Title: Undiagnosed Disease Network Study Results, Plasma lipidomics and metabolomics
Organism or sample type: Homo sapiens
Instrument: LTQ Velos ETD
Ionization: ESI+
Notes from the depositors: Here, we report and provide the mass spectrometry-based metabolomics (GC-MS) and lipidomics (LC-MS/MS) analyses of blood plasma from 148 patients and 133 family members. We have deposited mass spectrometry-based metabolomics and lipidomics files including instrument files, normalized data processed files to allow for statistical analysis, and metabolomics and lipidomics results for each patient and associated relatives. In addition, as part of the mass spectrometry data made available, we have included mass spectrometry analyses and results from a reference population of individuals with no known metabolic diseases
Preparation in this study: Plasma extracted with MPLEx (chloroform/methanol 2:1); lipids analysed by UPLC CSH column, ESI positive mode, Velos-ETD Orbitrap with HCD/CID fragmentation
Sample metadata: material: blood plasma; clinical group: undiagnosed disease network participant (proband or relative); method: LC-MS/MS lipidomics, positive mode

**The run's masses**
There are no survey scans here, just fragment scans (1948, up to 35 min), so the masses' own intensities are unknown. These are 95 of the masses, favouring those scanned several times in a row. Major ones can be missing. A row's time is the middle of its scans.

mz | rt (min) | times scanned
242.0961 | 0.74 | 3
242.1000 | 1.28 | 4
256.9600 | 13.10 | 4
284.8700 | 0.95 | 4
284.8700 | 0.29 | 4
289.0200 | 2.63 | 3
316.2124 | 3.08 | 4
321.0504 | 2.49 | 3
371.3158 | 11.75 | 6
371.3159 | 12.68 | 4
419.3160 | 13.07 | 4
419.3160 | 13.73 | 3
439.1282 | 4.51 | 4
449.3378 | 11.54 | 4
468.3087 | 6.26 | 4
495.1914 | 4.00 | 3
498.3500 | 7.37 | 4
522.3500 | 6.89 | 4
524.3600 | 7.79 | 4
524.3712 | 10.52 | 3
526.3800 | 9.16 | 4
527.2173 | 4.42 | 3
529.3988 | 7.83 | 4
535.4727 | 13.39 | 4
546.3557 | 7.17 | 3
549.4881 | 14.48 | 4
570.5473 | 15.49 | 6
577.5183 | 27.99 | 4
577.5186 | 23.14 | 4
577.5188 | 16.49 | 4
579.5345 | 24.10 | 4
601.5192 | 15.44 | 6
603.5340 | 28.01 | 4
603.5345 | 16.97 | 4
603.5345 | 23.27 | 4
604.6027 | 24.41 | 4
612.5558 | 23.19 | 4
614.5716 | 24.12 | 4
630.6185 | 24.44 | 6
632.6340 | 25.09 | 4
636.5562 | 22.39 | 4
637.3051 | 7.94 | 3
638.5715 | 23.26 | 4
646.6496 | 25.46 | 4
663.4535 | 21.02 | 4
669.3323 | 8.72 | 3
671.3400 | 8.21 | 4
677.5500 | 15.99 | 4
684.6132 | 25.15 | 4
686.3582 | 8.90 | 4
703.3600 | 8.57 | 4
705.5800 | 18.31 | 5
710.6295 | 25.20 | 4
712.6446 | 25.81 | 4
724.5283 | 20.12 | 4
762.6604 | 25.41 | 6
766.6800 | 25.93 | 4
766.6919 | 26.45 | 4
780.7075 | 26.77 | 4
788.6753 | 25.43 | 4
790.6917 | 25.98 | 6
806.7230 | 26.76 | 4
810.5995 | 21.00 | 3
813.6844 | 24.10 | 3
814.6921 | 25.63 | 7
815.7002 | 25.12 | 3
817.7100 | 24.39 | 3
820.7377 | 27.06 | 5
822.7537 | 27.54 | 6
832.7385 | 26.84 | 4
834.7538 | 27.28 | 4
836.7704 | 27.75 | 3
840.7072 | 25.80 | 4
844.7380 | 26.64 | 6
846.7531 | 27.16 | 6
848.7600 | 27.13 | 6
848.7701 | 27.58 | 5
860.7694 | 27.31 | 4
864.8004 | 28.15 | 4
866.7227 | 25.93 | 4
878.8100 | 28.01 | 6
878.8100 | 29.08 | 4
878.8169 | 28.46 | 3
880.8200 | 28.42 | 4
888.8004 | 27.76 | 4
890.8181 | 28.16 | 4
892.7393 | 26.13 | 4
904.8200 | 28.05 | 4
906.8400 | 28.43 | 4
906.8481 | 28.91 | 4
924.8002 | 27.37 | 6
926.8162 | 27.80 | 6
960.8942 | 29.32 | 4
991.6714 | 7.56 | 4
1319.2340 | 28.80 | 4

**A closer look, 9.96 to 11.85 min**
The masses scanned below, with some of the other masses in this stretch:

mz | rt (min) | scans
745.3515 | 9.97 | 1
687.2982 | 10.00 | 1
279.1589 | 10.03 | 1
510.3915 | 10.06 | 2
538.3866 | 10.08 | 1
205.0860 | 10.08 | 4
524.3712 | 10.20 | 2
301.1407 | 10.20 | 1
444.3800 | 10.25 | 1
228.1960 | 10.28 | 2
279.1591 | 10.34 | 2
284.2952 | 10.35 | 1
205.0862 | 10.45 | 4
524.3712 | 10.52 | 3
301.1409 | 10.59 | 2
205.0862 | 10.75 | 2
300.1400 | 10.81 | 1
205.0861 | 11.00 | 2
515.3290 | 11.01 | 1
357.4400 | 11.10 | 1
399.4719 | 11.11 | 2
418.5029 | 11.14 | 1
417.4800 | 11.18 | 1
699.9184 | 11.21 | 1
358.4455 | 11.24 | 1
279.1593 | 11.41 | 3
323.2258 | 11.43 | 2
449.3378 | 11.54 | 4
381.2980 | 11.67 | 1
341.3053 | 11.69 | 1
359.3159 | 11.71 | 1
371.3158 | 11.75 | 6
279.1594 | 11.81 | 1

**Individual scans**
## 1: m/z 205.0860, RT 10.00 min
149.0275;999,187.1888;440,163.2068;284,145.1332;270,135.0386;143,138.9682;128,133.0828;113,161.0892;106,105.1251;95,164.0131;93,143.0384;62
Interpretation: Ion formula probably C12H13O3+. A better scan would help confirm this. Much of the strong signal is not assigned to this ion.

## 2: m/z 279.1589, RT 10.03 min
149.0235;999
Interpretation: C16H23O4+; most likely C16H22O4 as [M+H]+. No structure assigned. Likely class: Benzene and substituted derivatives.
Peak formulas, by exact mass: 149.0235: C8H5O3+

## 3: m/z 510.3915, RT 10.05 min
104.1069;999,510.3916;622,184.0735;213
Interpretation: Probably LPC O-18:0, C26H56NO6P, as [M+H]+.
Peak formulas, by exact mass: 104.1069: C5H14NO+ | 184.0735: C5H15NO4P+ | 510.3916: precursor

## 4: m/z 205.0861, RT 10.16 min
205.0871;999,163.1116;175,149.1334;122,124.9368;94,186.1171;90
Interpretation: Ion formula probably C12H13O3+. A better scan would help confirm this.

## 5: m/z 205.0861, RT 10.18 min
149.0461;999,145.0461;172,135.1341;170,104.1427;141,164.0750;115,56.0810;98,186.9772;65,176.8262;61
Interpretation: Ion formula probably C12H13O3+. A better scan would help confirm this. Much of the strong signal is not assigned to this ion.

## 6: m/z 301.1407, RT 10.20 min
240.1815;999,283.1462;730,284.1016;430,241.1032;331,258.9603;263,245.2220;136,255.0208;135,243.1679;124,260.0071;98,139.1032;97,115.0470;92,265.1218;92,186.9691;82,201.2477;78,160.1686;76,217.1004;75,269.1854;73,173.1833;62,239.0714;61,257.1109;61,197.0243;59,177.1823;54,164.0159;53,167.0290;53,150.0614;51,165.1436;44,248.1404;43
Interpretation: Composition C16H22NaO4+; not identified further. Another ion of the same compound would help confirm this. Much of the strong signal is not assigned to this ion.

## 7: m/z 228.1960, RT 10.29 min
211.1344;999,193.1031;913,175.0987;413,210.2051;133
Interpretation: Composition C13H26NO2+; not identified further. A better scan would help confirm this. Much of the strong signal is not assigned to this ion.

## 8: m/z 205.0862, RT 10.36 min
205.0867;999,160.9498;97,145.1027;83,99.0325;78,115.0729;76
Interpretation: Ion formula probably C12H13O3+. A better scan would help confirm this.

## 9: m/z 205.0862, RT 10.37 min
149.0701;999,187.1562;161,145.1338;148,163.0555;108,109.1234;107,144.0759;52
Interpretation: Ion formula probably C12H13O3+. A better scan would help confirm this. Much of the strong signal is not assigned to this ion.

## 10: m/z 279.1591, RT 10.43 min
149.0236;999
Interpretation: [M+H]+ of C16H22O4; a weak lead is Dibutyl phthalate, CCCCOC(=O)c1ccccc1C(=O)OCCCC or something close to it. Likely class: Benzene and substituted derivatives.
Peak formulas, by exact mass: 149.0236: C8H5O3+

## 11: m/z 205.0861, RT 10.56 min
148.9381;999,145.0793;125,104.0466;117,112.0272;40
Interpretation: Ion formula probably C12H13O3+. A better scan would help confirm this. Much of the strong signal is not assigned to this ion.

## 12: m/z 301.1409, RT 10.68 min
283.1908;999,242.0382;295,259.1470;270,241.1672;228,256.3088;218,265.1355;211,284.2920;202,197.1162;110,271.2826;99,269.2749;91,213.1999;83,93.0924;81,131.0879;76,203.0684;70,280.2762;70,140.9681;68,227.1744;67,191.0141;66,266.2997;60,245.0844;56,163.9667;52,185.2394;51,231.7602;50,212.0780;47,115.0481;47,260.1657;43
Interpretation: Ion formula probably C16H22NaO4+. A better scan would help confirm this. Much of the strong signal is not assigned to this ion.

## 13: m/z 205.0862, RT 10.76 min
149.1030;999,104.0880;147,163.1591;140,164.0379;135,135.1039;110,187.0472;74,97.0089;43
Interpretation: Ion formula probably C12H13O3+. A better scan would help confirm this. Much of the strong signal is not assigned to this ion.

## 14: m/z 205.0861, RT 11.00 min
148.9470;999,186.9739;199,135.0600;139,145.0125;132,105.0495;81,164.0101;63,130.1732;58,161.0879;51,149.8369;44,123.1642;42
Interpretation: Ion formula probably C12H13O3+. A better scan would help confirm this. Much of the strong signal is not assigned to this ion.

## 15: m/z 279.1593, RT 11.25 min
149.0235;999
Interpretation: [M+H]+ of C16H22O4; a weak lead is Dibutyl phthalate, CCCCOC(=O)c1ccccc1C(=O)OCCCC or something close to it. Likely class: Benzene and substituted derivatives.
Peak formulas, by exact mass: 149.0235: C8H5O3+

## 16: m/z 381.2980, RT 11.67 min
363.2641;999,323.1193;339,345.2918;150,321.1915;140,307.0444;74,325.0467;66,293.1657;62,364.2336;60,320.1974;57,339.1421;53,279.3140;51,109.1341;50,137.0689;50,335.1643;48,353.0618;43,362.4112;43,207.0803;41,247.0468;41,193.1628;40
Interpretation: Ion formula probably C21H42NaO4+. Another ion of the same compound would help confirm this. Much of the strong signal is not assigned to this ion.

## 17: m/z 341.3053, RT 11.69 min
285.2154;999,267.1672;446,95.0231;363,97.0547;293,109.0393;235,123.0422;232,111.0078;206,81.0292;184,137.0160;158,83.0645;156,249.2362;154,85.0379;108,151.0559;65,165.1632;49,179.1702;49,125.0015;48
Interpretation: Ion formula probably C21H41O3+. A better scan would help confirm this. Much of the strong signal is not assigned to this ion.

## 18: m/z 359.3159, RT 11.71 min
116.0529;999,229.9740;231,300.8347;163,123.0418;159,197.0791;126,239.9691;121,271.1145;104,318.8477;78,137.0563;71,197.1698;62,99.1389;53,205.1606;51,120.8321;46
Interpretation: Composition C21H43O4+; not identified further. A better scan would help confirm this.

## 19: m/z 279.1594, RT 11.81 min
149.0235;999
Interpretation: [M+H]+ of C16H22O4; a weak lead is Dibutyl phthalate, CCCCOC(=O)c1ccccc1C(=O)OCCCC or something close to it. Likely class: Benzene and substituted derivatives.
Peak formulas, by exact mass: 149.0235: C8H5O3+

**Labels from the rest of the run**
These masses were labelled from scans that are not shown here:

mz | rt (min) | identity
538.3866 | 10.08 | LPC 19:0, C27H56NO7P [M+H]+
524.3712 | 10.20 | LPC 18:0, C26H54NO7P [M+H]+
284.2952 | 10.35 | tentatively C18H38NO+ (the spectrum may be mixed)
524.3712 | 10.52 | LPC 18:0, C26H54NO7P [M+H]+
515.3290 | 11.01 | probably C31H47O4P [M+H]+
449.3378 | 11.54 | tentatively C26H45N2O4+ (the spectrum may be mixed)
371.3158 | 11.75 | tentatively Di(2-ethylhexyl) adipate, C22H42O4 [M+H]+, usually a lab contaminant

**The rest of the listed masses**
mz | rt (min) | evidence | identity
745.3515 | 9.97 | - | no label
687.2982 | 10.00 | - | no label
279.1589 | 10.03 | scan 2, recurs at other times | probably C16H22O4 [M+H]+ (perhaps background, or a peak's tail)
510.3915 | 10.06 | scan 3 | likely LPC O-18:0, C26H56NO6P [M+H]+
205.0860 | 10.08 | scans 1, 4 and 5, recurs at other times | tentatively C12H13O3+ (the spectrum may be mixed) (perhaps background, or a peak's tail)
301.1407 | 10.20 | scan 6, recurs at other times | probably C16H22NaO4+ (the spectrum may be mixed) (perhaps background, or a peak's tail)
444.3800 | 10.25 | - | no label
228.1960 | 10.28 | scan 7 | probably C13H26NO2+ (the spectrum may be mixed)
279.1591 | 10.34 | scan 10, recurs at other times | tentatively Dibutyl phthalate or an isomer, C16H22O4 [M+H]+, usually a lab contaminant (perhaps background, or a peak's tail)
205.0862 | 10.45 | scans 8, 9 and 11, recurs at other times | tentatively C12H13O3+ (perhaps background, or a peak's tail)
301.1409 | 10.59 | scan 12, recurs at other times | tentatively C16H22NaO4+ (the spectrum may be mixed) (perhaps background, or a peak's tail)
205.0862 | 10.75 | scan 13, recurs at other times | tentatively C12H13O3+ (the spectrum may be mixed) (perhaps background, or a peak's tail)
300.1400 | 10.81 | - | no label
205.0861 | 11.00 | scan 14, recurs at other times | tentatively C12H13O3+ (the spectrum may be mixed) (perhaps background, or a peak's tail)
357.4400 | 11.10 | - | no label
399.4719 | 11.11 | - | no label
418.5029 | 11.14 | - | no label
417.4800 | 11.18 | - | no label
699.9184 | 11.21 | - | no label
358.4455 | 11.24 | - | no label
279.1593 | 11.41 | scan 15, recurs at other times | tentatively Dibutyl phthalate or an isomer, C16H22O4 [M+H]+, usually a lab contaminant (perhaps background, or a peak's tail)
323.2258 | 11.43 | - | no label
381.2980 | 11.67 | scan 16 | tentatively C21H42NaO4+ (the spectrum may be mixed)
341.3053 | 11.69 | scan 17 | tentatively C21H41O3+ (the spectrum may be mixed)
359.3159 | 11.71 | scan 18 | probably C21H43O4+
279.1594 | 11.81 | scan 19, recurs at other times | tentatively Dibutyl phthalate or an isomer, C16H22O4 [M+H]+, usually a lab contaminant (perhaps background, or a peak's tail)